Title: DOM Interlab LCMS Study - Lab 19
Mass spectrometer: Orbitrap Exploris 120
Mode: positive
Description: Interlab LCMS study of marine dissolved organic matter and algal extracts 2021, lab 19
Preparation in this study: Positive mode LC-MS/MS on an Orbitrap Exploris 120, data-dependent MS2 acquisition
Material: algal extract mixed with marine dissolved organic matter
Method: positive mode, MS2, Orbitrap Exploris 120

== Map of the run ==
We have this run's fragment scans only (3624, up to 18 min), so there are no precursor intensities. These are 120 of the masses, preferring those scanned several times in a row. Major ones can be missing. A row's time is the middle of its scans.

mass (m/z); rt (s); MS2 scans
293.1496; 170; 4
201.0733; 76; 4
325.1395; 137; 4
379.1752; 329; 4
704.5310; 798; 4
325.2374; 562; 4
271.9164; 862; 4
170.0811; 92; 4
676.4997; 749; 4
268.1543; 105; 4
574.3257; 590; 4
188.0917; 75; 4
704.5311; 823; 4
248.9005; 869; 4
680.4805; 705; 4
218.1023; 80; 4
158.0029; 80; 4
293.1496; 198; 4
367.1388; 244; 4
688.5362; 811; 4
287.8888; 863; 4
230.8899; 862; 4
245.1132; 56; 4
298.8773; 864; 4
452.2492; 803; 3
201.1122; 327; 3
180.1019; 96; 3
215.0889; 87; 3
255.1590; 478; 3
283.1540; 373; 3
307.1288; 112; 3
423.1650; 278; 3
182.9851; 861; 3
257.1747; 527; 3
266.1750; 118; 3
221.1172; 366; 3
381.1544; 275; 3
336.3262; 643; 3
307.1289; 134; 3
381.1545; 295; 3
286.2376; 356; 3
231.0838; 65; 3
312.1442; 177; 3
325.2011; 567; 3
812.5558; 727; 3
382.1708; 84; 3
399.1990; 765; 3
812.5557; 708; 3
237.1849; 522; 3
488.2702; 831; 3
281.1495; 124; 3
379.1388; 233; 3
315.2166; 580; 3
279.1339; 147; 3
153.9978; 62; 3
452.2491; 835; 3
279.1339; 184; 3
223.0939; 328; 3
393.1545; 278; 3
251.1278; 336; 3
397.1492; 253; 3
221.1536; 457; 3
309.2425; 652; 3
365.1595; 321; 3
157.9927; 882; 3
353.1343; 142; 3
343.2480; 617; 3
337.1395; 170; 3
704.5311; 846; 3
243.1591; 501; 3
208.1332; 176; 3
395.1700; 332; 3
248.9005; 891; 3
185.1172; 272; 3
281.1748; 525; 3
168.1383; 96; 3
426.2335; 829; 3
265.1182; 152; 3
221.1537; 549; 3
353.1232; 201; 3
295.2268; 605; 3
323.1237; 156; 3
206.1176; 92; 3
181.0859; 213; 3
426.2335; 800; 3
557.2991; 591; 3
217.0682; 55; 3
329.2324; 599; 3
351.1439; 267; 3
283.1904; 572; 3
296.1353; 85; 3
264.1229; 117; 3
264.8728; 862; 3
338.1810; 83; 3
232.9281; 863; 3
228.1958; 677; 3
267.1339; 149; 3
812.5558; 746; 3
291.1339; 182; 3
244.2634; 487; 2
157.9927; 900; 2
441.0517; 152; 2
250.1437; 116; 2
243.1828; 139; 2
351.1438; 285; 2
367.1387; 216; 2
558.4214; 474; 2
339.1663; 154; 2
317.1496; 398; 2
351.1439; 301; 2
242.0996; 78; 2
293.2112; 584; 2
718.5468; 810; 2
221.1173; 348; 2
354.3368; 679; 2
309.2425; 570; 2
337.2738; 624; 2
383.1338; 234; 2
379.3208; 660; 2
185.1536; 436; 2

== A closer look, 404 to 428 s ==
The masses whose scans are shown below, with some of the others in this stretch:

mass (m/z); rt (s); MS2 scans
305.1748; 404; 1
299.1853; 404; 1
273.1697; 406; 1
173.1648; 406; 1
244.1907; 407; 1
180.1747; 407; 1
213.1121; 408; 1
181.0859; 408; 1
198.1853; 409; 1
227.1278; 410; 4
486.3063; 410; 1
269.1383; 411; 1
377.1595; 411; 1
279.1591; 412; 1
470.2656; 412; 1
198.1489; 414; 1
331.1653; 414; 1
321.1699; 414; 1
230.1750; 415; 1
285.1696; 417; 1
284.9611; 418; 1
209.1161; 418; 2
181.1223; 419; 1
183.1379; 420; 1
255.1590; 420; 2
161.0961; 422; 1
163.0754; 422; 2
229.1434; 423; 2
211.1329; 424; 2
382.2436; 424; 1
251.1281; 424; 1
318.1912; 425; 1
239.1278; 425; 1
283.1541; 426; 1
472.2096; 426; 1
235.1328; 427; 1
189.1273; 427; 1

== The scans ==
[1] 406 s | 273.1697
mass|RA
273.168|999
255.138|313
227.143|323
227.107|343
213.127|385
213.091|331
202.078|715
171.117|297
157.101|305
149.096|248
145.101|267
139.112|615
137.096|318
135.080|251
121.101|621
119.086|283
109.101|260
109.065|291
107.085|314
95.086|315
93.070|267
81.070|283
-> Low-mass fragments fit 139.112 C9H15O+, 109.101 C8H13+, 109.065 C7H9O+, 107.085 C8H11+, 95.086 C7H11+, 93.070 C7H9+, 81.070 C6H9+. Formula: undetermined. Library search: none.

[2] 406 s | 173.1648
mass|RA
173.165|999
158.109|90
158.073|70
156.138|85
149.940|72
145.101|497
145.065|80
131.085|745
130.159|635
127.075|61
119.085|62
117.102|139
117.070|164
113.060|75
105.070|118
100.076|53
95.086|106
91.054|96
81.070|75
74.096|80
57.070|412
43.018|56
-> Ion C9H21N2O+, likely [M+H]+ of C9H20N2O; structure open.

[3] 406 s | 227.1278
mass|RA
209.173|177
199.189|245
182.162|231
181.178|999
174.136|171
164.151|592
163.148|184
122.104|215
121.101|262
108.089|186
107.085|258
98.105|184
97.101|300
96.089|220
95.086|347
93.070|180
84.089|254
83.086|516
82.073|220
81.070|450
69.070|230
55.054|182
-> Composition C12H19O4+; not identified further. A better scan would help confirm this.

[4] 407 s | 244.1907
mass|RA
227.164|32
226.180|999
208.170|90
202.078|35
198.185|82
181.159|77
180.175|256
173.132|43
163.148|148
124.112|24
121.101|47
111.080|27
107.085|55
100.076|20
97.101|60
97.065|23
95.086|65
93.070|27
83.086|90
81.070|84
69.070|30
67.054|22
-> Ion C13H26NO3+, likely [M+H]+ of C13H25NO3; structure open. (p = 0.99).
Fragment ions: 226.180 = C13H24NO2+ (H2O lost); 208.170 = C13H22NO+ (2 H2O lost); 198.185 = C12H24NO+ (CH2O2 lost); 181.159 = C12H21O+ (CH5NO2 lost); 180.175 = C12H22N+ (CH2O2 + H2O lost); 173.132 = C13H17+; 163.148 = C12H19+; 107.085 = C8H11+; 97.101 = C7H13+; 95.086 = C7H11+; 83.086 = C6H11+; 81.070 = C6H9+
Candidates for C13H25NO3 [M+H]+, with the chance of each: 13-amino-13-oxotridecanoic acid, NC(=O)CCCCCCCCCCCC(=O)O (in silico) (0.21); none of these (0.79)

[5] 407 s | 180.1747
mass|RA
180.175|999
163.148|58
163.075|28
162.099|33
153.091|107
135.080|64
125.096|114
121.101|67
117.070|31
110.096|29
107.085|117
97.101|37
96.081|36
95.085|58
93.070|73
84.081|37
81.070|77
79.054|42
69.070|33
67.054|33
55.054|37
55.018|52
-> Composition C12H22N+; not identified further. Possibly formed in the source. (p = 0.91).
Fragment ions: 180.175 = C12H22N+ (precursor); 163.148 = C12H19+ (NH3 lost); 110.096 = C7H12N+ (C5H10 lost); 107.085 = C8H11+ (C4H11N lost); 97.101 = C7H13+ (C5H9N lost); 96.081 = C6H10N+ (C6H12 lost); 95.085 = C7H11+ (C5H11N lost); 93.070 = C7H9+ (C5H13N lost); 84.081 = C5H10N+ (C7H12 lost); 81.070 = C6H9+ (C6H13N lost); 79.054 = C6H7+; 69.070 = C5H9+; 67.054 = C5H7+; 55.054 = C4H7+

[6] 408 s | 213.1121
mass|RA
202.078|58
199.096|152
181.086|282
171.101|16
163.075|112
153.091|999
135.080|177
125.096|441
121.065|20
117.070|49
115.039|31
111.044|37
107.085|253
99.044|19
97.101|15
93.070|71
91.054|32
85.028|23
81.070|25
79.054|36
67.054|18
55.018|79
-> Ion C11H17O4+, likely [M+H]+ of C11H16O4; structure open. (p = 0.93).
Fragment ions: 199.096 = C10H15O4+ (CH2 lost); 181.086 = C10H13O3+ (CH4O lost); 163.075 = C10H11O2+; 153.091 = C9H13O2+ (C2H4O2 lost); 135.080 = C9H11O+ (C2H6O3 lost); 125.096 = C8H13O+ (C3H4O3 lost); 117.070 = C9H9+; 107.085 = C8H11+; 93.070 = C7H9+; 55.018 = C3H3O+

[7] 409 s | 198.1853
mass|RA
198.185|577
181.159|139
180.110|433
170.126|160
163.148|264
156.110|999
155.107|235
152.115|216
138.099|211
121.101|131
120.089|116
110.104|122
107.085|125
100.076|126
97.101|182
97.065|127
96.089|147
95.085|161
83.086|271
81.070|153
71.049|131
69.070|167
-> Composition C12H24NO+; not identified further.

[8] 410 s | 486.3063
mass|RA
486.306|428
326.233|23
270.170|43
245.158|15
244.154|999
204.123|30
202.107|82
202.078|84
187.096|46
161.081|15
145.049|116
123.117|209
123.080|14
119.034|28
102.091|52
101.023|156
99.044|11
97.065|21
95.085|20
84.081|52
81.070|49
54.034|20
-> Ion formula probably C25H44NO8+. (p = 0.73).
Fragment ions: 486.306 = C25H44NO8+ (precursor); 270.170 = C14H24NO4+; 244.154 = C12H22NO4+; 202.107 = C9H16NO4+; 187.096 = C9H15O4+; 145.049 = C6H9O4+; 102.091 = C5H12NO+; 101.023 = C4H5O3+; 84.081 = C5H10N+; 81.070 = C6H9+
Candidates for C25H43NO8 [M+H]+, with the chance of each: CC(C)OC(=O)CCC(=O)OCCN1C(C)(C)CC(OC(=O)CCC(=O)OC(C)C)CC1(C)C (in silico) (0.11); none of these (0.89)

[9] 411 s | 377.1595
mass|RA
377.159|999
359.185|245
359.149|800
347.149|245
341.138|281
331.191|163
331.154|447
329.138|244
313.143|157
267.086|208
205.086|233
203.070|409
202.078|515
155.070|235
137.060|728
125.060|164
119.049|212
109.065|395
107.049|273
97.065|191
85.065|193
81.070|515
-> Composition C20H25O7+; not identified further. (p = 1.00).
Fragment ions: 377.159 = C20H25O7+ (precursor); 359.149 = C20H23O6+ (H2O lost); 347.149 = C19H23O6+ (CH2O lost); 341.138 = C20H21O5+ (2 H2O lost); 331.154 = C19H23O5+ (CH2O2 lost); 329.138 = C19H21O5+ (CH4O2 lost); 313.143 = C19H21O4+ (CH2O2 + H2O lost); 267.086 = C13H15O6+; 205.086 = C12H13O3+; 203.070 = C12H11O3+; 155.070 = C8H11O3+; 137.060 = C8H9O2+; 125.060 = C7H9O2+; 119.049 = C8H7O+; 109.065 = C7H9O+; 107.049 = C7H7O+; 97.065 = C6H9O+; 85.065 = C5H9O+; 81.070 = C6H9+

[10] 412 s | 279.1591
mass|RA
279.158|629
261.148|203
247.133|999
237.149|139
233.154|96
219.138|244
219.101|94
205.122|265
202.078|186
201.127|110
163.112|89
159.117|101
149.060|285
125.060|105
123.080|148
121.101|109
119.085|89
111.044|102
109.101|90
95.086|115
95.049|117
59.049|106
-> Composition C16H23O4+; not identified further. (p = 1.00).
Fragment ions: 279.158 = C16H23O4+ (precursor); 261.148 = C16H21O3+ (H2O lost); 247.133 = C15H19O3+ (CH4O lost); 237.149 = C14H21O3+ (C2H2O lost); 233.154 = C15H21O2+ (CH2O2 lost); 219.138 = C14H19O2+ (C2H4O2 lost); 219.101 = C13H15O3+ (C3H8O lost); 205.122 = C13H17O2+ (C3H6O2 lost); 201.127 = C14H17O+ (C2H6O3 lost); 163.112 = C11H15O+; 159.117 = C12H15+; 149.060 = C9H9O2+; 125.060 = C7H9O2+; 119.085 = C9H11+; 111.044 = C6H7O2+; 109.101 = C8H13+; 95.086 = C7H11+; 95.049 = C6H7O+; 59.049 = C3H7O+

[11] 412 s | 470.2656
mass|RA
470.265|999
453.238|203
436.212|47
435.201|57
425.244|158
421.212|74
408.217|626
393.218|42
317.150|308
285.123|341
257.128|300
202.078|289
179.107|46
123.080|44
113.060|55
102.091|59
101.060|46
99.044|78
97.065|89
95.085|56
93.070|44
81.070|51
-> Precursor loses NH3 to 453.238, CH3NO to 425.244. Formula candidates: C26H36N3O5+ 0.59. If C26H36N3O5+: fragments: 453.238 C26H33N2O5+, 425.244 C25H33N2O4+, 421.212 C25H29N2O4+, 408.217 C25H30NO4+, 393.218 C24H29N2O3+, 317.150 C17H21N2O4+, 285.123 C16H17N2O3+, 257.128 C15H17N2O2+, 179.107 C11H15O2+, 113.060 C6H9O2+, 102.091 C5H12NO+, 101.060 C5H9O2+, 99.044 C5H7O2+, 97.065 C6H9O+, 95.085 C7H11+, 93.070 C7H9+, 81.070 C6H9+. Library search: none.

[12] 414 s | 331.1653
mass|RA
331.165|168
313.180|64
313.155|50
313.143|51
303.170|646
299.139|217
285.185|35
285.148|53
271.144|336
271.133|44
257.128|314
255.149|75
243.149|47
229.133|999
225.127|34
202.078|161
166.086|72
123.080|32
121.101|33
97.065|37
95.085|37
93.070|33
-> Ion C18H23N2O4+, likely [M+H]+ of C18H22N2O4; structure open. (p = 0.84).
Fragment ions: 331.165 = C18H23N2O4+ (precursor); 313.155 = C18H21N2O3+ (H2O lost); 303.170 = C17H23N2O3+ (CO lost); 299.139 = C17H19N2O3+ (CH4O lost); 271.144 = C16H19N2O2+ (C2H4O2 lost); 271.133 = C17H19O3+ (CH4N2O lost); 257.128 = C15H17N2O2+ (C3H6O2 lost); 255.149 = C16H19N2O+ (C2H4O3 lost); 243.149 = C15H19N2O+ (C3H4O3 lost); 229.133 = C14H17N2O+; 166.086 = C9H12NO2+

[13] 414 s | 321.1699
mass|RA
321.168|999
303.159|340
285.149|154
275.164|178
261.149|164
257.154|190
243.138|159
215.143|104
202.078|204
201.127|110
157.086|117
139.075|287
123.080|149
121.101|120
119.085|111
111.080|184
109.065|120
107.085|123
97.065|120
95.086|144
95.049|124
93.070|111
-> Composition C18H25O5+; not identified further. (p = 1.00).
Fragment ions: 321.168 = C18H25O5+ (precursor); 303.159 = C18H23O4+ (H2O lost); 285.149 = C18H21O3+ (2 H2O lost); 275.164 = C17H23O3+ (CH2O2 lost); 261.149 = C16H21O3+ (C2H4O2 lost); 257.154 = C17H21O2+ (CH2O2 + H2O lost); 243.138 = C16H19O2+ (C2H6O3 lost); 215.143 = C15H19O+; 201.127 = C14H17O+; 157.086 = C8H13O3+; 139.075 = C8H11O2+; 119.085 = C9H11+; 111.080 = C7H11O+; 109.065 = C7H9O+; 107.085 = C8H11+; 97.065 = C6H9O+; 95.086 = C7H11+; 95.049 = C6H7O+; 93.070 = C7H9+

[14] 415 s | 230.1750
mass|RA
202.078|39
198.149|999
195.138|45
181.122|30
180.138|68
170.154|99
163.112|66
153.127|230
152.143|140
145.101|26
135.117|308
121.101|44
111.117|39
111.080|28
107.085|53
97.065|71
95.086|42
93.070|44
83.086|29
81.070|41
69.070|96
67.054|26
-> Ion C12H24NO3+, likely [M+H]+ of C12H23NO3; structure open. (p = 1.00). Likely class: Fatty Acyls.
Fragment ions: 198.149 = C11H20NO2+ (CH4O lost); 195.138 = C12H19O2+ (H2O + NH3 lost); 180.138 = C11H18NO+; 170.154 = C10H20NO+ (C2H4O2 lost); 163.112 = C11H15O+; 153.127 = C10H17O+ (C2H7NO2 lost); 152.143 = C10H18N+ (C2H6O3 lost); 135.117 = C10H15+; 107.085 = C8H11+; 97.065 = C6H9O+; 95.086 = C7H11+; 93.070 = C7H9+; 81.070 = C6H9+; 69.070 = C5H9+

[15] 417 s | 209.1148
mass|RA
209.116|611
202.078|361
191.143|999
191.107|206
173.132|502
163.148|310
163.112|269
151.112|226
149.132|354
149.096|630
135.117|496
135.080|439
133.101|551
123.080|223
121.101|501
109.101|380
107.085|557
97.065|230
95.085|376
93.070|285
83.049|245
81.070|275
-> Ion C10H18NaO3+, likely [M+Na]+ of C10H18O3; structure open. (p = 0.72).
Fragment ions: 209.116 = C10H18NaO3+ (precursor); 151.112 = C10H15O+; 149.096 = C10H13O+; 135.117 = C10H15+; 135.080 = C9H11O+; 133.101 = C10H13+; 109.101 = C8H13+; 107.085 = C8H11+; 97.065 = C6H9O+; 95.085 = C7H11+; 93.070 = C7H9+; 83.049 = C5H7O+; 81.070 = C6H9+

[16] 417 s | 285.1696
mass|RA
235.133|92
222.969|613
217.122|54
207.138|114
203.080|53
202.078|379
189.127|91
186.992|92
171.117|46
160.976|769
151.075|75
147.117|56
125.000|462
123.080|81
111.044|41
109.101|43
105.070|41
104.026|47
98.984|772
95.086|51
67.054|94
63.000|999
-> Reads as calcium adduct ion (CaC10H28N3O2Na+). (p = 0.54)

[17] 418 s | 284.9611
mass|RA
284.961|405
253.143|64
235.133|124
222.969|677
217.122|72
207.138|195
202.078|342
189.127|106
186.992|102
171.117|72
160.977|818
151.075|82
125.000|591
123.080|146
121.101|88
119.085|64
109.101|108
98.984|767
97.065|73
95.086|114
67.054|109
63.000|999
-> Tentative: Tris(2-chloroethyl) phosphate (C6H12Cl3O4P, [M+H]+), O=P(OCCCl)(OCCCl)OCCCl, or a close isomer. Belongs to Organic acids and derivatives / Organic phosphoric acids and derivatives.

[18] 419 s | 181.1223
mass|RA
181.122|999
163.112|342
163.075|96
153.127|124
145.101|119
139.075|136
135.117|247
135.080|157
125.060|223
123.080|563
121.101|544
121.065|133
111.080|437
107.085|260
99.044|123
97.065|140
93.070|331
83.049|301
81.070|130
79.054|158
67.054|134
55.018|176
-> Composition C11H17O2+; not identified further. (p = 1.00).
Fragment ions: 181.122 = C11H17O2+ (precursor); 163.112 = C11H15O+ (H2O lost); 153.127 = C10H17O+ (CO lost); 145.101 = C11H13+ (2 H2O lost); 139.075 = C8H11O2+ (C3H6 lost); 135.117 = C10H15+ (CH2O2 lost); 135.080 = C9H11O+ (C2H6O lost); 125.060 = C7H9O2+ (C4H8 lost); 121.065 = C8H9O+ (C3H8O lost); 111.080 = C7H11O+ (C4H6O lost); 107.085 = C8H11+ (C3H6O2 lost); 99.044 = C5H7O2+ (C6H10 lost); 97.065 = C6H9O+ (C5H8O lost); 93.070 = C7H9+ (C4H8O2 lost); 83.049 = C5H7O+ (C6H10O lost); 81.070 = C6H9+; 79.054 = C6H7+; 67.054 = C5H7+; 55.018 = C3H3O+

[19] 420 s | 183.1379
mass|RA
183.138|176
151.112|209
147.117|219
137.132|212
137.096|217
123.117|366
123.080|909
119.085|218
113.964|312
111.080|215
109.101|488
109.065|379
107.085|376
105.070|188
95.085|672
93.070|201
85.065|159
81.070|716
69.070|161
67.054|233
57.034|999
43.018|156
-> Ion C11H19O2+, likely [M+H]+ of C11H18O2; structure open. (p = 0.85).
Fragment ions: 183.138 = C11H19O2+ (precursor); 151.112 = C10H15O+ (CH4O lost); 147.117 = C11H15+ (2 H2O lost); 137.132 = C10H17+ (CH2O2 lost); 119.085 = C9H11+; 111.080 = C7H11O+ (C4H8O lost); 109.101 = C8H13+ (C3H6O2 lost); 109.065 = C7H9O+ (C4H10O lost); 107.085 = C8H11+ (C3H8O2 lost); 105.070 = C8H9+; 95.085 = C7H11+ (C4H8O2 lost); 93.070 = C7H9+ (C4H10O2 lost); 85.065 = C5H9O+ (C6H10O lost); 81.070 = C6H9+; 69.070 = C5H9+; 67.054 = C5H7+; 57.034 = C3H5O+; 43.018 = C2H3O+

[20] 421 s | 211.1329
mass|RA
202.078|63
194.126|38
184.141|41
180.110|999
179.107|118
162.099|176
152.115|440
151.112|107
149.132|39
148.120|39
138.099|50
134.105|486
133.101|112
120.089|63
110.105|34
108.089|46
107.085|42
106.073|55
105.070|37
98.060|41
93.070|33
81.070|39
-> Ion C12H19O3+, likely [M+H]+ of C12H18O3; structure open. Much of the strong signal is not assigned to this ion.

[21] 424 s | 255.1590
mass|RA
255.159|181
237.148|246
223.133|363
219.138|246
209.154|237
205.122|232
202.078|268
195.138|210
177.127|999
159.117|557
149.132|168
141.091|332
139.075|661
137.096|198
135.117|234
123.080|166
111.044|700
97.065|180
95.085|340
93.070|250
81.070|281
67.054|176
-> Composition C14H23O4+; not identified further. (p = 0.99).
Fragment ions: 255.159 = C14H23O4+ (precursor); 237.148 = C14H21O3+ (H2O lost); 223.133 = C13H19O3+ (CH4O lost); 219.138 = C14H19O2+ (2 H2O lost); 209.154 = C13H21O2+ (CH2O2 lost); 205.122 = C13H17O2+; 195.138 = C12H19O2+ (C2H4O2 lost); 177.127 = C12H17O+ (C2H6O3 lost); 159.117 = C12H15+; 149.132 = C11H17+; 141.091 = C8H13O2+; 139.075 = C8H11O2+; 135.117 = C10H15+; 111.044 = C6H7O2+; 97.065 = C6H9O+; 95.085 = C7H11+; 93.070 = C7H9+; 81.070 = C6H9+; 67.054 = C5H7+

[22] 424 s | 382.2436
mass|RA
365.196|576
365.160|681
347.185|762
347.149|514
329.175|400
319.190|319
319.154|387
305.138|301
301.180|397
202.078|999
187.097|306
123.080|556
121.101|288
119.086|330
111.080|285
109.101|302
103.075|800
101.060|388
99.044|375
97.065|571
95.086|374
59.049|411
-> Ion C17H36NO8+, likely [M+NH4]+ of C17H32O8; structure open. A better scan would help confirm this. (p = 0.88).
Fragment ions: 187.097 = C9H15O4+; 119.086 = C9H11+; 111.080 = C7H11O+; 109.101 = C8H13+; 103.075 = C5H11O2+; 101.060 = C5H9O2+; 99.044 = C5H7O2+; 97.065 = C6H9O+; 95.086 = C7H11+; 59.049 = C3H7O+

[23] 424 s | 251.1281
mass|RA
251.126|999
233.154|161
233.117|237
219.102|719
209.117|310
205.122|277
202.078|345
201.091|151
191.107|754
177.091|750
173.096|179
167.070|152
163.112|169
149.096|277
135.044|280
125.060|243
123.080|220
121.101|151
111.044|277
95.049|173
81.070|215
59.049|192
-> Composition C14H19O4+; not identified further. (p = 1.00).
Fragment ions: 251.126 = C14H19O4+ (precursor); 233.117 = C14H17O3+ (H2O lost); 219.102 = C13H15O3+ (CH4O lost); 209.117 = C12H17O3+ (C2H2O lost); 205.122 = C13H17O2+ (CH2O2 lost); 201.091 = C13H13O2+; 191.107 = C12H15O2+ (C2H4O2 lost); 177.091 = C11H13O2+ (C3H6O2 lost); 173.096 = C12H13O+ (C2H6O3 lost); 167.070 = C9H11O3+ (C5H8O lost); 163.112 = C11H15O+ (C3H4O3 lost); 149.096 = C10H13O+; 135.044 = C8H7O2+; 125.060 = C7H9O2+; 111.044 = C6H7O2+; 95.049 = C6H7O+; 81.070 = C6H9+; 59.049 = C3H7O+

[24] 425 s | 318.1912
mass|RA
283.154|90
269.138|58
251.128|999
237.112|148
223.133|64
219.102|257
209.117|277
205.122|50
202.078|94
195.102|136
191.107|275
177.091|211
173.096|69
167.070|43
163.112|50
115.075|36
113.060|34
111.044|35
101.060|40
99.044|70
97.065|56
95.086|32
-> Ion C15H28NO6+, likely [M+NH4]+ of C15H24O6; structure open. (p = 0.98).
Fragment ions: 283.154 = C15H23O5+ (H2O + NH3 lost); 269.138 = C14H21O5+; 251.128 = C14H19O4+; 237.112 = C13H17O4+; 223.133 = C13H19O3+; 219.102 = C13H15O3+; 209.117 = C12H17O3+; 205.122 = C13H17O2+; 191.107 = C12H15O2+; 173.096 = C12H13O+; 167.070 = C9H11O3+; 163.112 = C11H15O+; 101.060 = C5H9O2+; 99.044 = C5H7O2+; 97.065 = C6H9O+

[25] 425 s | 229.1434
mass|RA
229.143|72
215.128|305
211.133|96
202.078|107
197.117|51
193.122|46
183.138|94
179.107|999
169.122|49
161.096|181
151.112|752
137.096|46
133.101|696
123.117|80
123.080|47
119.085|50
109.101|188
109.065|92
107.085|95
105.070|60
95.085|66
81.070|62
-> Ion C12H21O4+, likely [M+H]+ of C12H20O4; structure open. (p = 0.98).
Fragment ions: 229.143 = C12H21O4+ (precursor); 215.128 = C11H19O4+ (CH2 lost); 211.133 = C12H19O3+ (H2O lost); 197.117 = C11H17O3+ (CH4O lost); 193.122 = C12H17O2+ (2 H2O lost); 183.138 = C11H19O2+ (CH2O2 lost); 179.107 = C11H15O2+; 169.122 = C10H17O2+ (C2H4O2 lost); 161.096 = C11H13O+; 151.112 = C10H15O+ (C2H6O3 lost); 133.101 = C10H13+; 119.085 = C9H11+; 109.101 = C8H13+; 109.065 = C7H9O+; 107.085 = C8H11+; 105.070 = C8H9+; 95.085 = C7H11+; 81.070 = C6H9+

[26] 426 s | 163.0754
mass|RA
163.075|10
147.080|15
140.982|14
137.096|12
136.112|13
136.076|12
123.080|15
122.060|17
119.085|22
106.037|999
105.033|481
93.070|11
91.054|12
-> Composition C10H11O2+; not identified further. Possibly formed in the source. Much of the strong signal is not assigned to this ion.

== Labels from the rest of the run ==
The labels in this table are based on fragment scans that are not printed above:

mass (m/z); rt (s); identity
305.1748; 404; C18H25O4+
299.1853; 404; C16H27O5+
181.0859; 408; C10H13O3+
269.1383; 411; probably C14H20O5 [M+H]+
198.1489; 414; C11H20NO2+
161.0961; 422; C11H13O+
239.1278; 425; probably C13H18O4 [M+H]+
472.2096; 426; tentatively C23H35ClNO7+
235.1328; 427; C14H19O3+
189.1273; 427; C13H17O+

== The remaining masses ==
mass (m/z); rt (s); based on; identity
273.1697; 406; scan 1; no label
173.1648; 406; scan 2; probably C9H20N2O [M+H]+
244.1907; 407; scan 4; probably C13H25NO3 [M+H]+
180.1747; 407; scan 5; C12H22N+
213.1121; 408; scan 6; probably C11H16O4 [M+H]+
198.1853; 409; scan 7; probably C12H24NO+
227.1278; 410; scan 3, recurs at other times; probably C12H19O4+ (perhaps background, or a peak's tail)
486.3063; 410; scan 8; tentatively C25H44NO8+
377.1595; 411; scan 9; C20H25O7+
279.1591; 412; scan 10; C16H23O4+
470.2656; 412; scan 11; no label
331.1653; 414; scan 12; probably C18H22N2O4 [M+H]+
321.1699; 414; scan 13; C18H25O5+
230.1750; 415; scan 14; probably C12H23NO3 [M+H]+
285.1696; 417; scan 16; probably a calcium adduct ion
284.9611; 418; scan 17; tentatively Tris(2-chloroethyl) phosphate or an isomer, C6H12Cl3O4P [M+H]+, usually a lab contaminant
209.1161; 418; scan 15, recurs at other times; probably C10H18O3 [M+Na]+ (perhaps background, or a peak's tail)
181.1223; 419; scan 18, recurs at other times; C11H17O2+ (perhaps background, or a peak's tail)
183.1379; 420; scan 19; probably C11H18O2 [M+H]+
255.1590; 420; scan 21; C14H23O4+
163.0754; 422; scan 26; probably C10H11O2+ (the spectrum may be mixed)
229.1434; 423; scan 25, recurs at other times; probably C12H20O4 [M+H]+ (perhaps background, or a peak's tail)
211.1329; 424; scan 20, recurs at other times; probably C12H18O3 [M+H]+ (the spectrum may be mixed) (perhaps background, or a peak's tail)
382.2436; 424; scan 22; probably C17H32O8 [M+NH4]+
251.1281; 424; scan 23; C14H19O4+
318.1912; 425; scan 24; probably C15H24O6 [M+NH4]+
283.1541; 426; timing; probably [M+H-H2O]+ of the molecule that gives 318.1912 (C15H24O6)

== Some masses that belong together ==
- At 425 s, 2 masses probably come from one molecule, C15H24O6: 318.1912 [M+NH4]+ and 283.1541 [M+H-H2O]+.